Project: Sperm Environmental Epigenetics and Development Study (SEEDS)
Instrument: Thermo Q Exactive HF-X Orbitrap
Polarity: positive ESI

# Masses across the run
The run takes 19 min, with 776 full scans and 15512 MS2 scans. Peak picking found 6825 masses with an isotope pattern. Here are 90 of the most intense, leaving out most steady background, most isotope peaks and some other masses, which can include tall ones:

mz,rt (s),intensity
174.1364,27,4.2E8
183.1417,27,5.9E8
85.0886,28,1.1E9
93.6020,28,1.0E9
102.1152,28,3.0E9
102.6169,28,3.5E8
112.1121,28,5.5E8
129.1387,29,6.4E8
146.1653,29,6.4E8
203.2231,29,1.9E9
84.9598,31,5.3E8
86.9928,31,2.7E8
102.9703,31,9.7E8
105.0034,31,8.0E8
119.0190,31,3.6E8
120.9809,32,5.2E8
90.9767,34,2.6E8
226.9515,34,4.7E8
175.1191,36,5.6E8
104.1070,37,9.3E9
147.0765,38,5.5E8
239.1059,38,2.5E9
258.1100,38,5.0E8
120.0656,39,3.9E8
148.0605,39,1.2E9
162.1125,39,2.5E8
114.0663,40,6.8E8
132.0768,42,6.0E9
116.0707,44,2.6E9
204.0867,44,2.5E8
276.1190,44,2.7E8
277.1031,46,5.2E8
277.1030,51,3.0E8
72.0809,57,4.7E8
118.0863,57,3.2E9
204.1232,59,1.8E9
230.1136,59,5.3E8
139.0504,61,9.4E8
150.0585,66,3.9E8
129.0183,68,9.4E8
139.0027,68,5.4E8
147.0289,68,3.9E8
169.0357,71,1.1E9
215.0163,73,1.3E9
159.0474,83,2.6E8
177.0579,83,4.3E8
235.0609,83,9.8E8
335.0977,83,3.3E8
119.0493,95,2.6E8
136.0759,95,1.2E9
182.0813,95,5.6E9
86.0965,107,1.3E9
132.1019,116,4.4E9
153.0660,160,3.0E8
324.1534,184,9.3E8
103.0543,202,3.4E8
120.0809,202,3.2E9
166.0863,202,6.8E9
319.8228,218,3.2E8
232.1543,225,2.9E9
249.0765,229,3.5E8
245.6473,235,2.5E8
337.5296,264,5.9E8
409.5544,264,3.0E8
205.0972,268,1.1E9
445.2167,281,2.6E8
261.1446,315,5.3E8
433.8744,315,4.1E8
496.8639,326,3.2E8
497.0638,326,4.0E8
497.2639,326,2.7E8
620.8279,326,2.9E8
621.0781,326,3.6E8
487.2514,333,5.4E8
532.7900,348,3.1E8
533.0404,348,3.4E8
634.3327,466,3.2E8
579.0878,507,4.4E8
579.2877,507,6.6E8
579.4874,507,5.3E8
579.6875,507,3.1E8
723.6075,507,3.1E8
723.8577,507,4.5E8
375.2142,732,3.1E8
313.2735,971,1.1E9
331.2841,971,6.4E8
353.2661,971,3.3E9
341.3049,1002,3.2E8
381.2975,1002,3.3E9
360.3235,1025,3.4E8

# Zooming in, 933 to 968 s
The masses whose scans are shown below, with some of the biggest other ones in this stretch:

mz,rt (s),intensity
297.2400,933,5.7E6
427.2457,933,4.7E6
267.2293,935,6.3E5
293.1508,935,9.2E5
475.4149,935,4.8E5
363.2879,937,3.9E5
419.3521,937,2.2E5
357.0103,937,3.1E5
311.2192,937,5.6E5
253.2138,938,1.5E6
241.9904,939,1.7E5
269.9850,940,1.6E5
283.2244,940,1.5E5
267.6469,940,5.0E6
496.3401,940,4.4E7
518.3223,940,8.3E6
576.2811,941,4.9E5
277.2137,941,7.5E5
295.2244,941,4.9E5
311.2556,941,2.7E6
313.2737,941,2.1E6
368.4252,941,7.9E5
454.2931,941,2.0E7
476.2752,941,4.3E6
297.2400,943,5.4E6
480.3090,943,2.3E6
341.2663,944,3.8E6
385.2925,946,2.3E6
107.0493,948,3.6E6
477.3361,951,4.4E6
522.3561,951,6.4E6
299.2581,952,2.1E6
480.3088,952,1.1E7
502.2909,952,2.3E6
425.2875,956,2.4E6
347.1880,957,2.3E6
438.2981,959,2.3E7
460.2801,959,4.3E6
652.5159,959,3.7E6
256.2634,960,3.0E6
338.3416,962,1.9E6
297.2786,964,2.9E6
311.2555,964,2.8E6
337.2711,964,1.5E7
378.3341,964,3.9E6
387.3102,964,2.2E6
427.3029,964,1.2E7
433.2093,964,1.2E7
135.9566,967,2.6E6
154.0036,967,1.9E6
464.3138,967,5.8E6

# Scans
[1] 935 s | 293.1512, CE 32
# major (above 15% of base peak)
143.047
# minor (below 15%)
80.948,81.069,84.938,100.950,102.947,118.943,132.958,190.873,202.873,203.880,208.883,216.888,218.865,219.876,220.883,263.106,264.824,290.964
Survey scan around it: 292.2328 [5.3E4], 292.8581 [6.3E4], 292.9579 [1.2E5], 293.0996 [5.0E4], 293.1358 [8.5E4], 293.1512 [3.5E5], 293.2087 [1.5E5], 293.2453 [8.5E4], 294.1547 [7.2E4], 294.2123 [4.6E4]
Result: Composition C18H22NaO2+; not identified further. Another ion of the same compound would help confirm this. Estimated probability 0.98.
Peak formulas, by exact mass: 143.047 = C8H8NaO+

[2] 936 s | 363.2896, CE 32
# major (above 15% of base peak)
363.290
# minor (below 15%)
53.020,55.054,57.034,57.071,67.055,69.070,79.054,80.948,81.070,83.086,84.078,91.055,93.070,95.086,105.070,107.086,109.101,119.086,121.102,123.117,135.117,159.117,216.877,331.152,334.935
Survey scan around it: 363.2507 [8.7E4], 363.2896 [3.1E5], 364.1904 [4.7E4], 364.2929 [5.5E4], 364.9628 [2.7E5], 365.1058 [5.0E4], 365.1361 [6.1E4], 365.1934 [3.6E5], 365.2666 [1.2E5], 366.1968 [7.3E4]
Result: Composition C23H39O3+; not identified further. Estimated probability 1.00.
Peak formulas, by exact mass: 55.054 = C4H7+ | 57.034 = C3H5O+ | 57.071 = C4H9+ | 67.055 = C5H7+ | 69.070 = C5H9+ | 79.054 = C6H7+ | 81.070 = C6H9+ | 83.086 = C6H11+ | 91.055 = C7H7+ | 93.070 = C7H9+ | 95.086 = C7H11+ | 105.070 = C8H9+ | 107.086 = C8H11+ | 109.101 = C8H13+ | 119.086 = C9H11+ | 121.102 = C9H13+ | 123.117 = C9H15+ | 135.117 = C10H15+ | 159.117 = C12H15+ | 363.290 = precursor

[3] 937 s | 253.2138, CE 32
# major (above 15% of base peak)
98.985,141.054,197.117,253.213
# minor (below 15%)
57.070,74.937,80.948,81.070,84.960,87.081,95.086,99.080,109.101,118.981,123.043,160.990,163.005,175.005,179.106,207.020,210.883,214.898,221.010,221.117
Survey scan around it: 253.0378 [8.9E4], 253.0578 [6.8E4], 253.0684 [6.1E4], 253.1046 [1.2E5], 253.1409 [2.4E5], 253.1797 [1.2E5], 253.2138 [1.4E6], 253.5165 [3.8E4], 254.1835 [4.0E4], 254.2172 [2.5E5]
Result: Fragments with one fitting formula: 87.081 C5H11O+, 57.070 C4H9+. No confident formula. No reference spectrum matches.

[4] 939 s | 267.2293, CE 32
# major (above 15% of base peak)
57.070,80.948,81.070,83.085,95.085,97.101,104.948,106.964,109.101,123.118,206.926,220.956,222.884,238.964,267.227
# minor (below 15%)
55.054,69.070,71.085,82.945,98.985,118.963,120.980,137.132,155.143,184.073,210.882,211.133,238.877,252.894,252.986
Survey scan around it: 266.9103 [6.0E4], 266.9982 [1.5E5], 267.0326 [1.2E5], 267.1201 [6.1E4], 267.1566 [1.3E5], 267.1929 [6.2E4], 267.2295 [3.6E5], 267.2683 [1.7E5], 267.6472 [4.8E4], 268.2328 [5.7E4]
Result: Fragments with one fitting formula: 71.085 C5H11+, 57.070 C4H9+, 55.054 C4H7+. No confident formula. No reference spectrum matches. The spectrum may be mixed.

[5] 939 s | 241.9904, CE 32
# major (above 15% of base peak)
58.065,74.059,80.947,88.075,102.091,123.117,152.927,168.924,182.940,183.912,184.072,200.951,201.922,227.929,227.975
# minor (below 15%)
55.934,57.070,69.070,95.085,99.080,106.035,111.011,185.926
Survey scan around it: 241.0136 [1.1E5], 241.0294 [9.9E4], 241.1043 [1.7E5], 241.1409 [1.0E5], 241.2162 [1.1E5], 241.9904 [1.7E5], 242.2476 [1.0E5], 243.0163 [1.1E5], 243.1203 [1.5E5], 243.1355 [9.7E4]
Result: Likely inorganic or metal-containing ion. Estimated probability 0.80. The spectrum may be mixed.

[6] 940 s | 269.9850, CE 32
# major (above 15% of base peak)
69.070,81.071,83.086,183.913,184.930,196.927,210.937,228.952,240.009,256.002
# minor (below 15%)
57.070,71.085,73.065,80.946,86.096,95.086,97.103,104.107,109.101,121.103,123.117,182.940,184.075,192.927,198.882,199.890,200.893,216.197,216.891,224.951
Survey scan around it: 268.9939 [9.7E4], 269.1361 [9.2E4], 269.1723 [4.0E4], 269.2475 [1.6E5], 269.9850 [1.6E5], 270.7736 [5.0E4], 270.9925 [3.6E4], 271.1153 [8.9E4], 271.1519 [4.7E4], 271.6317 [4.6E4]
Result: Fragments with one fitting formula: 69.070 C5H9+, 57.070 C4H9+. No confident formula. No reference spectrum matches. The spectrum may be mixed.

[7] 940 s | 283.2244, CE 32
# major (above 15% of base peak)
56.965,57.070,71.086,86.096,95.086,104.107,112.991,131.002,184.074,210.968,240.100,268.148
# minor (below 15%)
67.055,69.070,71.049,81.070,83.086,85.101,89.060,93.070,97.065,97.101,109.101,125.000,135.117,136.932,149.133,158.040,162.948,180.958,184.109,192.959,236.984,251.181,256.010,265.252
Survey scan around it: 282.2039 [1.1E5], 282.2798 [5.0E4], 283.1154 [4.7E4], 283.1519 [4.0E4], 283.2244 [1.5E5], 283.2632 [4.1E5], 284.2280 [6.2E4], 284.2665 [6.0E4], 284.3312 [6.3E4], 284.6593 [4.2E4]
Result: Fragments with one fitting formula: 104.107 C5H14NO+, 89.060 C4H9O2+, 85.101 C6H13+, 83.086 C6H11+, 81.070 C6H9+, 71.086 C5H11+, 71.049 C4H7O+, 69.070 C5H9+, 57.070 C4H9+. Possible markers: 104.107 (choline). No confident formula. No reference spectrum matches. The spectrum may be mixed.

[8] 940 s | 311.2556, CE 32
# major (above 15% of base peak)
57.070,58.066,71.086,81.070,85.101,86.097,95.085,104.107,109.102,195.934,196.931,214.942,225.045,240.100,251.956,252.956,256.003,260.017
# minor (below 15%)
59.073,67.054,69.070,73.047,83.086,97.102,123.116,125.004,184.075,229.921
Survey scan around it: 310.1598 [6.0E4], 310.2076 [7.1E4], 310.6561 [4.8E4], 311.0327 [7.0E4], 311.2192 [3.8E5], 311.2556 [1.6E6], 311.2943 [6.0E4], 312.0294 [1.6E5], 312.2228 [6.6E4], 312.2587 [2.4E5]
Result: Fragments with one fitting formula: 109.102 C8H13+, 104.107 C5H14NO+, 95.085 C7H11+, 86.097 C5H12N+, 85.101 C6H13+, 83.086 C6H11+, 81.070 C6H9+, 71.086 C5H11+, 69.070 C5H9+, 67.054 C5H7+, 58.066 C3H8N+, 57.070 C4H9+. Possible markers: 104.107 (choline). No confident formula. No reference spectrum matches.

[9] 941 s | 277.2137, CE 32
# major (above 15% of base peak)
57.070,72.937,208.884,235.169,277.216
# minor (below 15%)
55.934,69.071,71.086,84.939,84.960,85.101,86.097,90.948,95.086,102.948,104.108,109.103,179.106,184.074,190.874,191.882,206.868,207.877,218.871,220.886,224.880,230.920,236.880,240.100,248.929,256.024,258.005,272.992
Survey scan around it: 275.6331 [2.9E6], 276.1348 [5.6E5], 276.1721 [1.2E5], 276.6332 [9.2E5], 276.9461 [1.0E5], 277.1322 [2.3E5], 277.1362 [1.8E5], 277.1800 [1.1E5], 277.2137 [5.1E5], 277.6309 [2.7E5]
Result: Ion formula probably C18H29O2+. The spectrum may be mixed.

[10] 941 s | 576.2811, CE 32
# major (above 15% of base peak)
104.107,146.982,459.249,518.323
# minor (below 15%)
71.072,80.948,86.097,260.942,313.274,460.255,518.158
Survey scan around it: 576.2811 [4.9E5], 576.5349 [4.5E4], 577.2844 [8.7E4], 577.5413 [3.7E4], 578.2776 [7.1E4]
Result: Fragments with one fitting formula: 104.107 C5H14NO+, 86.097 C5H12N+. Possible markers: 104.107 (choline). No confident formula. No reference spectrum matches.

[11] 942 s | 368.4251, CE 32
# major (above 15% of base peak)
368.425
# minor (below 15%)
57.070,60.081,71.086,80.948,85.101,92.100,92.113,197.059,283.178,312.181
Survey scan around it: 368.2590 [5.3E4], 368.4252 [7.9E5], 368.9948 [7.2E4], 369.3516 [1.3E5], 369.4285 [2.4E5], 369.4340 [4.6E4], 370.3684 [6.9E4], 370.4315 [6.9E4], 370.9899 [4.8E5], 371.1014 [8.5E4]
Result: Tentatively docosyl(trimethyl)azanium, CCCCCCCCCCCCCCCCCCCCCC[N+](C)(C)C or a related isomer (C25H54N, [M]+). Estimated probability 0.60. Class: Organonitrogen compounds.
Peak formulas, by exact mass: 57.070 = C4H9+ | 60.081 = C3H10N+ | 71.086 = C5H11+ | 85.101 = C6H13+ | 368.425 = precursor

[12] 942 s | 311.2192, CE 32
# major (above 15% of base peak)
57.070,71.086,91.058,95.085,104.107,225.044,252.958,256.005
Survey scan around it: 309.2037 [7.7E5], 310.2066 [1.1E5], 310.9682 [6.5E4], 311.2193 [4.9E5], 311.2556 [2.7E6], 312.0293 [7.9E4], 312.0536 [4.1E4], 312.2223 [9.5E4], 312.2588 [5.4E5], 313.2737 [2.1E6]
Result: Ion formula probably C16H32NaO4+. A better scan would help confirm this. The spectrum may be mixed.

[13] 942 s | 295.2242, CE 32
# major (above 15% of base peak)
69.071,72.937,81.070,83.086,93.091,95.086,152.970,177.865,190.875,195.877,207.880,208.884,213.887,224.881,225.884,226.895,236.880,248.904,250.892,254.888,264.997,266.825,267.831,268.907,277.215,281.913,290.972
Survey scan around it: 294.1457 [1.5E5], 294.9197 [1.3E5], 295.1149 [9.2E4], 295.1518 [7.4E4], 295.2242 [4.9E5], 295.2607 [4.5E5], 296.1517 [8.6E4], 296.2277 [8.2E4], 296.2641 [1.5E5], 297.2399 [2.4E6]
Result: Ion formula probably C16H32NaO3+. Possibly formed in the source. The spectrum may be mixed.

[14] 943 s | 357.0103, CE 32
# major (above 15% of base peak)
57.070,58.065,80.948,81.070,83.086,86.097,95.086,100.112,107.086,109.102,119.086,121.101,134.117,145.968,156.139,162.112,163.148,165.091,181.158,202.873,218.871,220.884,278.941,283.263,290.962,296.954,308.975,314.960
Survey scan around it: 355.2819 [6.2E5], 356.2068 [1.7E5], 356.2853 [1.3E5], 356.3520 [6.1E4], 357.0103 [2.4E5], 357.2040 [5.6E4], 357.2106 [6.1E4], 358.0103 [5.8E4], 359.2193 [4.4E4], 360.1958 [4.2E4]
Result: Likely inorganic or metal-containing ion. A better scan would help confirm this. Estimated probability 0.78. The spectrum may be mixed.

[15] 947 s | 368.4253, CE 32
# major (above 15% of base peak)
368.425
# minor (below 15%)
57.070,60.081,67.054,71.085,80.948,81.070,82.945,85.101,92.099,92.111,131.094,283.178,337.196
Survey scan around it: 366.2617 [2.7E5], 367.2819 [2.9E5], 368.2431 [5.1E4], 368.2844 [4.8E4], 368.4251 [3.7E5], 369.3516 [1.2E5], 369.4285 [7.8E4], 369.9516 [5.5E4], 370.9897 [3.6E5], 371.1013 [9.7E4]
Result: Tentatively docosyl(trimethyl)azanium, CCCCCCCCCCCCCCCCCCCCCC[N+](C)(C)C or a related isomer (C25H54N, [M]+). Estimated probability 0.59. Class: Organonitrogen compounds.
Peak formulas, by exact mass: 57.070 = C4H9+ | 60.081 = C3H10N+ | 71.085 = C5H11+ | 85.101 = C6H13+ | 368.425 = precursor

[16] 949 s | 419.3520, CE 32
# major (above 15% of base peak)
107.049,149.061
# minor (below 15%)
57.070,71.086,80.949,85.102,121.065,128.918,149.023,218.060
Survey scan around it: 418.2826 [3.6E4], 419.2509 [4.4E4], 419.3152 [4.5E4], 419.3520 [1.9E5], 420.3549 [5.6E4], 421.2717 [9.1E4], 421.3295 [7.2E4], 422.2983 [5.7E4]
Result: Composition C27H47O3+; not identified further. Estimated probability 1.00.
Peak formulas, by exact mass: 57.070 = C4H9+ | 71.086 = C5H11+ | 85.102 = C6H13+ | 107.049 = C7H7O+ | 121.065 = C8H9O+ | 149.061 = C9H9O2+

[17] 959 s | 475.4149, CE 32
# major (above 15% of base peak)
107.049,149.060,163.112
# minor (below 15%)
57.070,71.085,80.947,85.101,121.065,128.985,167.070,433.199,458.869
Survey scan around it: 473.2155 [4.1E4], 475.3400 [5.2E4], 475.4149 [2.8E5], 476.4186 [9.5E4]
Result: Likely octadecyl 3-(3-tert-butyl-4-hydroxyphenyl)propanoate, CCCCCCCCCCCCCCCCCCOC(=O)CCc1ccc(O)c(C(C)(C)C)c1 or a close isomer (C31H54O3, [M+H]+). Estimated probability 0.71. Class: Fatty Acyls.
Peak formulas, by exact mass: 57.070 = C4H9+ | 107.049 = C7H7O+ | 121.065 = C8H9O+ | 149.060 = C9H9O2+ | 163.112 = C11H15O+ | 167.070 = C9H11O3+

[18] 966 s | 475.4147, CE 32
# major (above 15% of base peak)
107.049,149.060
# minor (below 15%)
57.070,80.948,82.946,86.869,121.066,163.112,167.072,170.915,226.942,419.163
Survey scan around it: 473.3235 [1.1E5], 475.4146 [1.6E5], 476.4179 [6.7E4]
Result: Likely octadecyl 3-(3-tert-butyl-4-hydroxyphenyl)propanoate, CCCCCCCCCCCCCCCCCCOC(=O)CCc1ccc(O)c(C(C)(C)C)c1 or a close isomer (C31H54O3, [M+H]+). Estimated probability 0.70. Class: Fatty Acyls.
Peak formulas, by exact mass: 57.070 = C4H9+ | 107.049 = C7H7O+ | 149.060 = C9H9O2+ | 163.112 = C11H15O+

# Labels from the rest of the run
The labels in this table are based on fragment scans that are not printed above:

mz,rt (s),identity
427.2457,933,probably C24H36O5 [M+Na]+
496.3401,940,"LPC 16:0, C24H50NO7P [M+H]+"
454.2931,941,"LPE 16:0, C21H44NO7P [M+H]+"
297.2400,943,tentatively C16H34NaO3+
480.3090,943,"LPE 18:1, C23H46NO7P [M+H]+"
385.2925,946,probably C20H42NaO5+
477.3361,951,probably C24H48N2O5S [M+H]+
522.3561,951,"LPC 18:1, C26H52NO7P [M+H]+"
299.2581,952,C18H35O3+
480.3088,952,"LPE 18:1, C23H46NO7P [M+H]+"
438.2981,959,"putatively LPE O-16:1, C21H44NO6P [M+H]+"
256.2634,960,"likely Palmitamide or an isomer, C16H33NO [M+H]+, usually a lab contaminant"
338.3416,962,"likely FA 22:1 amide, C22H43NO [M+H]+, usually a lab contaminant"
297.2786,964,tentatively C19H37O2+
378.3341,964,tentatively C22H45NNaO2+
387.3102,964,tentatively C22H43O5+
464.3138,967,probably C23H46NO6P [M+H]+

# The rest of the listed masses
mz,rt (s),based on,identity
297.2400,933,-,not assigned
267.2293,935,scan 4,not assigned
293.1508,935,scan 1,probably C18H22NaO2+
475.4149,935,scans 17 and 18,"likely octadecyl 3-(3-tert-butyl-4-hydroxyphenyl)propanoate or an isomer, C31H54O3 [M+H]+, usually a lab contaminant"
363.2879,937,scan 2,C23H39O3+
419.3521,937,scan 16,C27H47O3+
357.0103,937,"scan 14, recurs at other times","probably an inorganic or metal-containing ion (perhaps background, or a peak's tail)"
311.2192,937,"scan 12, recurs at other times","tentatively C16H32NaO4+ (the spectrum may be mixed) (perhaps background, or a peak's tail)"
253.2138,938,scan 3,not assigned
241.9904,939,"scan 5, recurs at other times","probably an inorganic or metal-containing ion (perhaps background, or a peak's tail)"
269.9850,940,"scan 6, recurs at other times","not assigned (perhaps background, or a peak's tail)"
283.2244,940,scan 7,not assigned
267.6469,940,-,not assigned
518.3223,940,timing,probably [M+Na]+ of the molecule that gives 496.3401 (LPC 16:0)
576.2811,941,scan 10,not assigned
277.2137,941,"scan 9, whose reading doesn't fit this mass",not assigned
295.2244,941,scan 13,tentatively C16H32NaO3+ (the spectrum may be mixed)
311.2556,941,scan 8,not assigned
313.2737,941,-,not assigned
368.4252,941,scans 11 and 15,"tentatively docosyl(trimethyl)azanium or an isomer, C25H54N [M]+, usually a lab contaminant"
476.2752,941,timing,probably [M+Na]+ of the molecule that gives 454.2931 (LPE 16:0)
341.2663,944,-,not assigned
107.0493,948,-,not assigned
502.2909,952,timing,probably [M+Na]+ of the molecule that gives 480.3088 (LPE 18:1)
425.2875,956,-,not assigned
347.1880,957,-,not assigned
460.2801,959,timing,probably [M+Na]+ of the molecule that gives 438.2981 (putatively LPE O-16:1)
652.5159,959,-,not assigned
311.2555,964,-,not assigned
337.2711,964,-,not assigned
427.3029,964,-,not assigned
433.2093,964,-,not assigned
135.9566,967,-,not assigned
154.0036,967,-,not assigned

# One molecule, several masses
- At 940 s, 2 masses probably come from one molecule, LPC 16:0 (C24H50NO7P): 496.3401 [M+H]+ and 518.3223 [M+Na]+.
- At 941 s, 2 masses probably come from one molecule, LPE 16:0 (C21H44NO7P): 454.2931 [M+H]+ and 476.2752 [M+Na]+.
- At 952 s, 2 masses probably come from one molecule, LPE 18:1 (C23H46NO7P): 480.3088 [M+H]+ and 502.2909 [M+Na]+.
- At 959 s, 2 masses probably come from one molecule, putatively LPE O-16:1 (C21H44NO6P): 438.2981 [M+H]+ and 460.2801 [M+Na]+.